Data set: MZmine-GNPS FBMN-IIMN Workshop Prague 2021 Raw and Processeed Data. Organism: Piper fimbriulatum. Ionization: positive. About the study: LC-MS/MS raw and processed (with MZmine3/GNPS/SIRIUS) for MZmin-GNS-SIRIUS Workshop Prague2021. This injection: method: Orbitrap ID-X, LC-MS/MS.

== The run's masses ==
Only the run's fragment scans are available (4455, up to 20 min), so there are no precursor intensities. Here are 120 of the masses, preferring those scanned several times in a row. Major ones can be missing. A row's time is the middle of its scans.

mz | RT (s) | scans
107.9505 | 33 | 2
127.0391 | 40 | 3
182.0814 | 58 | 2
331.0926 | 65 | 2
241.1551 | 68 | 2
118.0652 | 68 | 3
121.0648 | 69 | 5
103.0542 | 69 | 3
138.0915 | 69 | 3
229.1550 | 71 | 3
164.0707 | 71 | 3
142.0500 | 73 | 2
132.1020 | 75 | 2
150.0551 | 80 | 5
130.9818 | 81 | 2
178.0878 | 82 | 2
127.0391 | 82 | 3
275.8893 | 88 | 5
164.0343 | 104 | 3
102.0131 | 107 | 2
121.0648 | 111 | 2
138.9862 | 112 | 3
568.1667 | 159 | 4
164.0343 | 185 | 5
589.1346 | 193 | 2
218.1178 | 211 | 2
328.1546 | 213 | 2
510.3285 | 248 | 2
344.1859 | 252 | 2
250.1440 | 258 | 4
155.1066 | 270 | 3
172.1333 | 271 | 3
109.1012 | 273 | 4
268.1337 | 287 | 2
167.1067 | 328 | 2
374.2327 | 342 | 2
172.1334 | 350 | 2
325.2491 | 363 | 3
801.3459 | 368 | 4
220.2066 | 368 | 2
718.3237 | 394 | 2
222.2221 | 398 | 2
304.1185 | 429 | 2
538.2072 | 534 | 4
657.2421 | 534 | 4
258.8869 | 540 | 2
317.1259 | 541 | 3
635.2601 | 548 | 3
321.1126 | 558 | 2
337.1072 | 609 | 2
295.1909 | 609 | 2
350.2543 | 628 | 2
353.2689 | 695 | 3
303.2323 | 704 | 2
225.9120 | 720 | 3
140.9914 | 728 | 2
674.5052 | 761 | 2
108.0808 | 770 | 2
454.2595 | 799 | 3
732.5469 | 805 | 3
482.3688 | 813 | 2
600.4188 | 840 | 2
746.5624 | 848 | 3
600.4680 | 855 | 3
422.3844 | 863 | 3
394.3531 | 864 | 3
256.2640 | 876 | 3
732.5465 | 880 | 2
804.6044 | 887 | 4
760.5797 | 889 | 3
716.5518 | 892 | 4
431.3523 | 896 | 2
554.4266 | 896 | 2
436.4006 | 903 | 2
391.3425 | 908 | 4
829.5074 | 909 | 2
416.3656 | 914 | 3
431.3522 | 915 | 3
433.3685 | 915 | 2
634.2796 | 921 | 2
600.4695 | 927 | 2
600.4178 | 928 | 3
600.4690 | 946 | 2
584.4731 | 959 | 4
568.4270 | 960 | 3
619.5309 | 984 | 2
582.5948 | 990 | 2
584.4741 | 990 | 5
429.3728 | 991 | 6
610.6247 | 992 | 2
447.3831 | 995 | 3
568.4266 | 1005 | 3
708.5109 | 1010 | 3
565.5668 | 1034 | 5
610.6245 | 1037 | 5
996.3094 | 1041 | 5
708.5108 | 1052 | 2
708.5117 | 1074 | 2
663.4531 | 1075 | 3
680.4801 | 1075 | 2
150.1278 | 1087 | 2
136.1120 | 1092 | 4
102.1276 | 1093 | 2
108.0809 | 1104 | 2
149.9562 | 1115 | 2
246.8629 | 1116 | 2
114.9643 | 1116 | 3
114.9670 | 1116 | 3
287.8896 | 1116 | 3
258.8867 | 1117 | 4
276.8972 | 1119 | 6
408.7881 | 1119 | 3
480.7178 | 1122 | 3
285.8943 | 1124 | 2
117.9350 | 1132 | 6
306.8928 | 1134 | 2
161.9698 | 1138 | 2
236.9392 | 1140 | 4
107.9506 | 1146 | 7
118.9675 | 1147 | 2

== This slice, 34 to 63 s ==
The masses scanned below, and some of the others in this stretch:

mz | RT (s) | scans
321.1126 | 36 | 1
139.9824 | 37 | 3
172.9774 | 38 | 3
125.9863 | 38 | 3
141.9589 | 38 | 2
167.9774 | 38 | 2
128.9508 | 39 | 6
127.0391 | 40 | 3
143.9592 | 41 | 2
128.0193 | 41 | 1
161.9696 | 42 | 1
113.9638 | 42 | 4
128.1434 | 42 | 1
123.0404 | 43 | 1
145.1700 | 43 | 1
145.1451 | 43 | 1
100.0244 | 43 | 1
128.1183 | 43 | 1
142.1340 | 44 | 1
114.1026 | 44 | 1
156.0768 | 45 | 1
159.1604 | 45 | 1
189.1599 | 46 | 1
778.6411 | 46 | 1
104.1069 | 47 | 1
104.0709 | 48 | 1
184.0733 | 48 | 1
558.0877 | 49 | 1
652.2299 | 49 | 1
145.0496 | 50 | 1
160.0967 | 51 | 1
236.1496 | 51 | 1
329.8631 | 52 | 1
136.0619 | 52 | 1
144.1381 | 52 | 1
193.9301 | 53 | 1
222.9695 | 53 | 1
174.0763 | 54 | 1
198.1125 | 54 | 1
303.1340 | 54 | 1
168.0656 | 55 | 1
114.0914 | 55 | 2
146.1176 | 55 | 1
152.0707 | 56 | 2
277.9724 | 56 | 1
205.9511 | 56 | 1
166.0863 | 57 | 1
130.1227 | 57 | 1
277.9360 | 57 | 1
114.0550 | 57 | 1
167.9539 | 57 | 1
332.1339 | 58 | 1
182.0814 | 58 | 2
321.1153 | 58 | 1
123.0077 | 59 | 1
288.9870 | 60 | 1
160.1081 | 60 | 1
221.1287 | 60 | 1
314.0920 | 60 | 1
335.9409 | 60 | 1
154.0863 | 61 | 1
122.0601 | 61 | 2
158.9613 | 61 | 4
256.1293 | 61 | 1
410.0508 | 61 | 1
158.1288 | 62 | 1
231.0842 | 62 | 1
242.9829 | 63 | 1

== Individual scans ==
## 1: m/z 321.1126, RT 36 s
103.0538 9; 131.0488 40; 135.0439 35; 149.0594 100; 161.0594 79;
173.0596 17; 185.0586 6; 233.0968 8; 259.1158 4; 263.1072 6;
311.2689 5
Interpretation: Ion formula C20H17O4+; adduct and structure open. Estimated probability 0.99.
Annotated peaks:
  m/z 103.0538 C8H7+
  m/z 131.0488 C9H7O+ loss of C11H10O3
  m/z 135.0439 C8H7O2+ loss of C12H10O2
  m/z 149.0594 C9H9O2+ loss of C11H8O2
  m/z 161.0594 C10H9O2+ loss of C10H8O2
  m/z 173.0596 C11H9O2+ loss of C9H8O2
  m/z 185.0586 C12H9O2+ loss of C8H8O2

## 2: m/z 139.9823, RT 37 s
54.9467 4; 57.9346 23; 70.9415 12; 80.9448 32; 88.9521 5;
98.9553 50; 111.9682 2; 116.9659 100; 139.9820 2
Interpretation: Reads as inorganic or metal-containing ion. Estimated probability 0.80.

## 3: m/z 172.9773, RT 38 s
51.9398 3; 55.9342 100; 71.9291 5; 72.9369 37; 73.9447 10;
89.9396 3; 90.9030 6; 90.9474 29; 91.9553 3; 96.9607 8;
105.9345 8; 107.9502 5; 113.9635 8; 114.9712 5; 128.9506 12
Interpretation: Reads as inorganic or metal-containing ion. Estimated probability 0.80.

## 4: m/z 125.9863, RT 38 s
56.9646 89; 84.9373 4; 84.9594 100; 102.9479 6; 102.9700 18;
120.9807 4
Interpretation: Likely calcium adduct ion: CaC3H4NO2+. Estimated probability 0.65.

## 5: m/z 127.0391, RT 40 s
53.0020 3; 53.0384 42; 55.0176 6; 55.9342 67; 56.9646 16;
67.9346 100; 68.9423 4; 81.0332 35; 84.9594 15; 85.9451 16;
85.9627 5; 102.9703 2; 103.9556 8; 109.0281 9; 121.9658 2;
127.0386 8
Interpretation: Ion formula C6H7O3+; adduct and structure open. Much of the strong signal is not assigned to this ion.

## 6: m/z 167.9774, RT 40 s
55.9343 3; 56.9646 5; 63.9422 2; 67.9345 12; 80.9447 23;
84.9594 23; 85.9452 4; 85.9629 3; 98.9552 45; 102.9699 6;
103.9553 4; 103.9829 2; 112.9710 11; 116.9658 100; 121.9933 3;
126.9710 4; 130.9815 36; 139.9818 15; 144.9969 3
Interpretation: Reads as inorganic or metal-containing ion. Estimated probability 0.80.

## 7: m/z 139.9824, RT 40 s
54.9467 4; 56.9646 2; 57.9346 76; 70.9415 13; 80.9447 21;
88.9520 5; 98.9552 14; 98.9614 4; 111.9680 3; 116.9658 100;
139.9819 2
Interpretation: Reads as inorganic or metal-containing ion. Estimated probability 0.80.

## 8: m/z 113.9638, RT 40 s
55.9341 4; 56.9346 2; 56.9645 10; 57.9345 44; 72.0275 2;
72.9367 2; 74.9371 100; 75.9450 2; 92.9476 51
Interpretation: Reads as inorganic or metal-containing ion. Estimated probability 0.80.

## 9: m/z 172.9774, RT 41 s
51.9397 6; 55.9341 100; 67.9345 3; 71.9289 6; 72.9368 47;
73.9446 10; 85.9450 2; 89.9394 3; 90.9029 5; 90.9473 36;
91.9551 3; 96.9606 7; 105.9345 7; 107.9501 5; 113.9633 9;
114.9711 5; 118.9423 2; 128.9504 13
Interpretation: Reads as inorganic or metal-containing ion. Estimated probability 0.80.

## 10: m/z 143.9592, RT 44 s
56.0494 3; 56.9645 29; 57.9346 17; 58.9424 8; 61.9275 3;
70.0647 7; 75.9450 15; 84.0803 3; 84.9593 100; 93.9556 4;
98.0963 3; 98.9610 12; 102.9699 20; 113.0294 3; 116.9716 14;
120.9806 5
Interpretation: Reads as inorganic or metal-containing ion. Estimated probability 0.80.

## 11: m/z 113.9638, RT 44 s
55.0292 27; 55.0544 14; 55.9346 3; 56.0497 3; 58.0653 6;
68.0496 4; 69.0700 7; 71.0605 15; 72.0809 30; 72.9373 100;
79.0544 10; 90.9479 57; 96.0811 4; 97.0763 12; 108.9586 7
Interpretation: Likely iron adduct ion: FeC2H4NO+. This scan alone may not settle the call. Estimated probability 0.95.

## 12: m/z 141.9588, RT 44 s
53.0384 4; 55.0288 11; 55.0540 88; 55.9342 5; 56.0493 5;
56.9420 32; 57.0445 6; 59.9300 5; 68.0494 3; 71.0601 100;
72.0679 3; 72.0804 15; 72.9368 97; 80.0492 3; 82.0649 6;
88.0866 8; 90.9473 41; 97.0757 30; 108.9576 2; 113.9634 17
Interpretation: Reads as inorganic or metal-containing ion. This scan alone may not settle the call. Estimated probability 0.78.

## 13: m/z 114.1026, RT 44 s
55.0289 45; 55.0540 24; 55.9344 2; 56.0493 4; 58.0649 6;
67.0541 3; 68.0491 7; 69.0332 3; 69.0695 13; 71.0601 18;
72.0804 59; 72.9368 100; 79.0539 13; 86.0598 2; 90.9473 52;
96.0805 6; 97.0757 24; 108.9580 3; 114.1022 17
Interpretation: Best ion formula, uncertain: C5H12N3+. Possibly formed in the source.

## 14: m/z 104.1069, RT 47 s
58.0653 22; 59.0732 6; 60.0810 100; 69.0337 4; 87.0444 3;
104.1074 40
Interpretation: Choline, C[N+](C)(C)CCO; C5H14NO, [M]+. No standard was run. Estimated probability 0.93.
Candidates for C5H14NO [M]+, with the chance of each:
  Choline, C[N+](C)(C)CCO: 93%
  none of these: 7%
Annotated peaks:
  m/z 58.0653 C3H8N+ dimethyliminium
  m/z 60.0810 C3H10N+ protonated trimethylamine
  m/z 104.1074 precursor

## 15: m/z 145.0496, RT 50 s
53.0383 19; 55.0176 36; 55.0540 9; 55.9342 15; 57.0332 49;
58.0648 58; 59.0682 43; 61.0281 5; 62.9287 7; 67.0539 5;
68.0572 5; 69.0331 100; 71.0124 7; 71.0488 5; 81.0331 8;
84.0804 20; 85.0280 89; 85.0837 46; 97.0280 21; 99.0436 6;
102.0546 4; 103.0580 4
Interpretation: Precursor loses C2H4O2 to 85.0280. Low-mass fragments fit 99.0436 C5H7O2+, 97.0280 C5H5O2+, 85.0280 C4H5O2+, 81.0331 C5H5O+, 71.0488 C4H7O+, 71.0124 C3H3O2+, 69.0331 C4H5O+, 61.0281 C2H5O2+, 57.0332 C3H5O+, 55.0540 C4H7+, 55.0176 C3H3O+, 53.0383 C4H5+.

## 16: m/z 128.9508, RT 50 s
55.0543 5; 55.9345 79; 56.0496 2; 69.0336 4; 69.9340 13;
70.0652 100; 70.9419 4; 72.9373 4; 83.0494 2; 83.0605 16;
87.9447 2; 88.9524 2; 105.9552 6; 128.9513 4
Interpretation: Likely iron adduct ion: FeC2H3NO2+. This scan alone may not settle the call. Estimated probability 0.95.

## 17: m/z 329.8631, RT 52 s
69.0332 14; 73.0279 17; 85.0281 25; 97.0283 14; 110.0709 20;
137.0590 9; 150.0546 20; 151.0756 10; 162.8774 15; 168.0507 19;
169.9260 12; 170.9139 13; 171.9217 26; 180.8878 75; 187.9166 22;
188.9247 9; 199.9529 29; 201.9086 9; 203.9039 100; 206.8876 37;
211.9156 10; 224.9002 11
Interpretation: Reads as inorganic or metal-containing ion. Estimated probability 0.65.

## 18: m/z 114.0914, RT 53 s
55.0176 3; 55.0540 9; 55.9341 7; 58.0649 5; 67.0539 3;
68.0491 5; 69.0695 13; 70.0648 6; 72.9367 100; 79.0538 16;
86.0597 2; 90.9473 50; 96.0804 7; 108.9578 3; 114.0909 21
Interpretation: Ion formula C6H12NO+; adduct and structure open. Much of the strong signal is not assigned to this ion.

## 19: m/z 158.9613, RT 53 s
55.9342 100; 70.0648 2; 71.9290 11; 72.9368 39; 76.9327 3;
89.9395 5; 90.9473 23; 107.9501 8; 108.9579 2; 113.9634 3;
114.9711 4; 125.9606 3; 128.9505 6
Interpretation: Reads as salt cluster ion. Estimated probability 0.80.

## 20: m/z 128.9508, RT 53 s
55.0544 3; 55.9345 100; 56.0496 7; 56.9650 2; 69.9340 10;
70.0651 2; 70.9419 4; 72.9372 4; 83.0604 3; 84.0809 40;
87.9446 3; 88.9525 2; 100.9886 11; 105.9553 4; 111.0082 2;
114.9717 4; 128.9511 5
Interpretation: Likely iron adduct ion: FeC2H3NO2+. Estimated probability 0.97.

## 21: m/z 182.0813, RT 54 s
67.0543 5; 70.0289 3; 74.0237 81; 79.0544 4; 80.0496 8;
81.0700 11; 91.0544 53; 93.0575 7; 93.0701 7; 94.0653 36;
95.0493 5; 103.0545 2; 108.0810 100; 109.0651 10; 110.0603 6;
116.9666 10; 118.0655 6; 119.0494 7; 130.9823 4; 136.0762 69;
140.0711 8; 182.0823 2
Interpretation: C9H12NO3+; most likely C9H11NO3 as [M+H]+. No structure assigned. Estimated probability 0.75.
Annotated peaks:
  m/z 67.0543 C5H7+ loss of C4H5NO3
  m/z 74.0237 C2H4NO2+ loss of C7H8O
  m/z 80.0496 C5H6N+ loss of C4H6O3
  m/z 81.0700 C6H9+ loss of C3H3NO3
  m/z 91.0544 C7H7+ loss of C2H5NO3
  m/z 93.0701 C7H9+ loss of C2H3NO3
  m/z 94.0653 C6H8N+ loss of C3H4O3
  m/z 95.0493 C6H7O+ loss of C3H5NO2
  m/z 108.0810 C7H10N+ loss of C2H2O3
  m/z 109.0651 C7H9O+ loss of C2H3NO2
  m/z 110.0603 C6H8NO+ loss of C3H4O2
  m/z 118.0655 C8H8N+ loss of CH2O2 + H2O
  m/z 119.0494 C8H7O+ loss of CH5NO2
  m/z 136.0762 C8H10NO+ loss of CH2O2
  m/z 140.0711 C7H10NO2+ loss of C2H2O
  m/z 182.0823 precursor

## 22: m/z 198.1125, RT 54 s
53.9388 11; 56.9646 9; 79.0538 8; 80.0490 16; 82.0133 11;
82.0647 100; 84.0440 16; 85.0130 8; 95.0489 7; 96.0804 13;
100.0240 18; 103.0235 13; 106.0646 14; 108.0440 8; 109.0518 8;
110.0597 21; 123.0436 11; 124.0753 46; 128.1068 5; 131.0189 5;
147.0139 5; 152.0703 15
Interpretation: C10H16NO3+; most likely C10H15NO3 as [M+H]+. No structure assigned. Estimated probability 0.82.
Annotated peaks:
  m/z 79.0538 C6H7+ loss of C4H9NO3
  m/z 80.0490 C5H6N+ loss of C5H10O3
  m/z 82.0647 C5H8N+ loss of C5H8O3
  m/z 84.0440 C4H6NO+ loss of C6H10O2
  m/z 95.0489 C6H7O+ loss of C4H9NO2
  m/z 96.0804 C6H10N+ loss of C4H6O3
  m/z 106.0646 C7H8N+ loss of C3H8O3
  m/z 108.0440 C6H6NO+ loss of C4H10O2
  m/z 110.0597 C6H8NO+ loss of C4H8O2
  m/z 123.0436 C7H7O2+ loss of C3H9NO
  m/z 124.0753 C7H10NO+ loss of C3H6O2
  m/z 128.1068 C7H14NO+ loss of C3H2O2
  m/z 152.0703 C8H10NO2+ loss of C2H6O

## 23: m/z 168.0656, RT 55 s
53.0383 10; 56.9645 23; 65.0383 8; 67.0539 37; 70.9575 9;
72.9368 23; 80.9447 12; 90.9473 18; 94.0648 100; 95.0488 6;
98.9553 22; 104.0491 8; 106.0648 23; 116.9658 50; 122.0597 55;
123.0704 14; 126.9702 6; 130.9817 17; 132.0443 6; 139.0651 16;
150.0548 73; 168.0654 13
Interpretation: C8H10NO3+; most likely C8H9NO3 as [M+H]+. No structure assigned. Estimated probability 0.86.
Candidates for C8H9NO3 [M+H]+, with the chance of each:
  Pyridoxal, Cc1ncc(CO)c(C=O)c1O: 26%
  Isopyridoxal, Cc1ncc(C=O)c(CO)c1O: 8%
  none of these: 66%
Annotated peaks:
  m/z 53.0383 C4H5+ loss of C4H5NO3
  m/z 65.0383 C5H5+ loss of C3H5NO3
  m/z 67.0539 C5H7+ loss of C3H3NO3
  m/z 94.0648 C6H8N+ loss of C2H2O3
  m/z 95.0488 C6H7O+ loss of C2H3NO2
  m/z 104.0491 C7H6N+ loss of CH2O2 + H2O
  m/z 106.0648 C7H8N+ loss of CH2O3
  m/z 122.0597 C7H8NO+ loss of CH2O2
  m/z 132.0443 C8H6NO+ loss of 2 H2O
  m/z 150.0548 C8H8NO2+ loss of H2O
  m/z 168.0654 precursor

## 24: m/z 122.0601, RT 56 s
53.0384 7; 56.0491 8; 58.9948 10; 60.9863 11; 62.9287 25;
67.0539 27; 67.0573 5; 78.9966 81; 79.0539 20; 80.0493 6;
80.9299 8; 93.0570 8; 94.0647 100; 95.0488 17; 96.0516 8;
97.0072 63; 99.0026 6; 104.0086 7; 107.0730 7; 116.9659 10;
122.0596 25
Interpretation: Best ion formula, uncertain: C7H8NO+. This scan alone may not settle the call.

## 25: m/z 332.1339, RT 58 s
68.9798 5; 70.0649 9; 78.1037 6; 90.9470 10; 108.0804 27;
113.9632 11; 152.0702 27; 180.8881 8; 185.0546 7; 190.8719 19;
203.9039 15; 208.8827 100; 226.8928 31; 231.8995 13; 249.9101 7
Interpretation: Ion formula C14H22NO8+; adduct and structure open. This scan alone may not settle the call. Much of the strong signal is not assigned to this ion.

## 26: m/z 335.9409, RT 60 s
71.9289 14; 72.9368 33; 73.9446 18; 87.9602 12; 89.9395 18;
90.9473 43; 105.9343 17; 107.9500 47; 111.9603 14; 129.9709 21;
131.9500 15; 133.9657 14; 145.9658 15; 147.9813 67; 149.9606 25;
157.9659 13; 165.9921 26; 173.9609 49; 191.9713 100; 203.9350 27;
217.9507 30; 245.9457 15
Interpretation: Reads as inorganic or metal-containing ion. Estimated probability 0.80.

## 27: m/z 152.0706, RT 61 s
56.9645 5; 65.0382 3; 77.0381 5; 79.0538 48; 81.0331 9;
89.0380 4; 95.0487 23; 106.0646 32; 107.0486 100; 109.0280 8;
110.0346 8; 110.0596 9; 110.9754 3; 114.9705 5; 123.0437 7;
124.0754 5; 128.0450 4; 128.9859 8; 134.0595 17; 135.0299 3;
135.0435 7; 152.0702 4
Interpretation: Ion formula C8H10NO2+; adduct and structure open. Estimated probability 1.00.
Annotated peaks:
  m/z 77.0381 C6H5+ loss of C2H5NO2
  m/z 79.0538 C6H7+ loss of C2H3NO2
  m/z 81.0331 C5H5O+ loss of C3H5NO
  m/z 89.0380 C7H5+ loss of CH5NO2
  m/z 95.0487 C6H7O+ loss of C2H3NO
  m/z 106.0646 C7H8N+ loss of CH2O2
  m/z 107.0486 C7H7O+ loss of CH3NO
  m/z 109.0280 C6H5O2+ loss of C2H5N
  m/z 110.0596 C6H8NO+ loss of C2H2O
  m/z 123.0437 C7H7O2+ loss of CH3N
  m/z 124.0754 C7H10NO+ loss of CO
  m/z 134.0595 C8H8NO+ loss of H2O
  m/z 135.0435 C8H7O2+ loss of NH3
  m/z 152.0702 precursor

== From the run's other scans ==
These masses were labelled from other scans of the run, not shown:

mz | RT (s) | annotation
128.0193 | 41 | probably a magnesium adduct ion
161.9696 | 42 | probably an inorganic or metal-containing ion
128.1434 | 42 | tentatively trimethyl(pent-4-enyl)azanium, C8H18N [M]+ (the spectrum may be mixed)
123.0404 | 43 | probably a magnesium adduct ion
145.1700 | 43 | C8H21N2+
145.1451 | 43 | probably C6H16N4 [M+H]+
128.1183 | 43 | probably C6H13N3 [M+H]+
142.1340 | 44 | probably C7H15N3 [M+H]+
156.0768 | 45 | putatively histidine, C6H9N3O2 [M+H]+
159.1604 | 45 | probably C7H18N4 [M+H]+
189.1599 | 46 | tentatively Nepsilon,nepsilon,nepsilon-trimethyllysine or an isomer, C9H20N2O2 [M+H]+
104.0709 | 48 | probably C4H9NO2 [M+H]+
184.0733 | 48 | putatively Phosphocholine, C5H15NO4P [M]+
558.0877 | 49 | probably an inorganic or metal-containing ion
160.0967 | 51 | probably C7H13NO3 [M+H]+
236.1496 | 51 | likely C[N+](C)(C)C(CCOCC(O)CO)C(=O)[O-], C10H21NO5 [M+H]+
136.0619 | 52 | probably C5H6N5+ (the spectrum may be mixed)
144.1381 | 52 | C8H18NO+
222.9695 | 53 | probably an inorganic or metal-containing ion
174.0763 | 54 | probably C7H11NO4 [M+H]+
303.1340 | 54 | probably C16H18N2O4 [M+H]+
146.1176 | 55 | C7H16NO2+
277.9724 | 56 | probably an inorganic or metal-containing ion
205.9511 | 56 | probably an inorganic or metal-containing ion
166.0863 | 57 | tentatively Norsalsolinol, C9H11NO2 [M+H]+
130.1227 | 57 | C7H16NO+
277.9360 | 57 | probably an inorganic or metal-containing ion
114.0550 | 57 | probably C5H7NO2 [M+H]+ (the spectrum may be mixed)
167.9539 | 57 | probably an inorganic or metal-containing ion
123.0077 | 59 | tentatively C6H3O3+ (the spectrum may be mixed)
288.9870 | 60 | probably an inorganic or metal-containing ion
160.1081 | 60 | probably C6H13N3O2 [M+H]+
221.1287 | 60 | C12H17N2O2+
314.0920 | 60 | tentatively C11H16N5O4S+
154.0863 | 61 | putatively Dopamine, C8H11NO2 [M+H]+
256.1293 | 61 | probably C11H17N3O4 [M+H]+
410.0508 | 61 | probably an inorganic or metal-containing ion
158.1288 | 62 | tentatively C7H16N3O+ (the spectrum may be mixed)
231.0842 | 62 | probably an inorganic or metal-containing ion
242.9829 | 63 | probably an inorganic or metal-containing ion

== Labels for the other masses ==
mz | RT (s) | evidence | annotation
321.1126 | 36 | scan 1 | C20H17O4+
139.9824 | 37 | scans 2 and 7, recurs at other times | probably an inorganic or metal-containing ion (perhaps background, or a peak's tail)
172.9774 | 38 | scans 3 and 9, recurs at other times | probably an inorganic or metal-containing ion (perhaps background, or a peak's tail)
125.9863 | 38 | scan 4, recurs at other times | probably a calcium adduct ion (perhaps background, or a peak's tail)
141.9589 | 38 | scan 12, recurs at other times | probably an inorganic or metal-containing ion (perhaps background, or a peak's tail)
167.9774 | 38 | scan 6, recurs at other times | probably an inorganic or metal-containing ion (perhaps background, or a peak's tail)
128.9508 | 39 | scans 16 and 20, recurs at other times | probably an iron adduct ion (perhaps background, or a peak's tail)
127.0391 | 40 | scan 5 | probably C6H7O3+ (the spectrum may be mixed)
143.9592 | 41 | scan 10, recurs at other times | probably an inorganic or metal-containing ion (perhaps background, or a peak's tail)
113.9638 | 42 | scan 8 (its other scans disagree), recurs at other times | probably an inorganic or metal-containing ion (perhaps background, or a peak's tail)
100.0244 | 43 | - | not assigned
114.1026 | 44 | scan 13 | tentatively C5H12N3+
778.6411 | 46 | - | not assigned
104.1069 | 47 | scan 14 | Choline, C5H14NO [M]+
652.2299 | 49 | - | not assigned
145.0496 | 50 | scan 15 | not assigned
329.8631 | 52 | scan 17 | probably an inorganic or metal-containing ion
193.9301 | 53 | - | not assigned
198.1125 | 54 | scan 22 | probably C10H15NO3 [M+H]+
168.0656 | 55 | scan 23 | probably C8H9NO3 [M+H]+
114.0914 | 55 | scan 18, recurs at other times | probably C6H12NO+ (the spectrum may be mixed) (perhaps background, or a peak's tail)
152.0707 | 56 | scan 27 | C8H10NO2+
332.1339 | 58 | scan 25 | probably C14H22NO8+ (the spectrum may be mixed)
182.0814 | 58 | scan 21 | probably C9H11NO3 [M+H]+
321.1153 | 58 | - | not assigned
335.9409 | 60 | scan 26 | probably an inorganic or metal-containing ion
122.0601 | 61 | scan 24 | tentatively C7H8NO+
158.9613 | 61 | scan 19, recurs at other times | probably a salt cluster ion (perhaps background, or a peak's tail)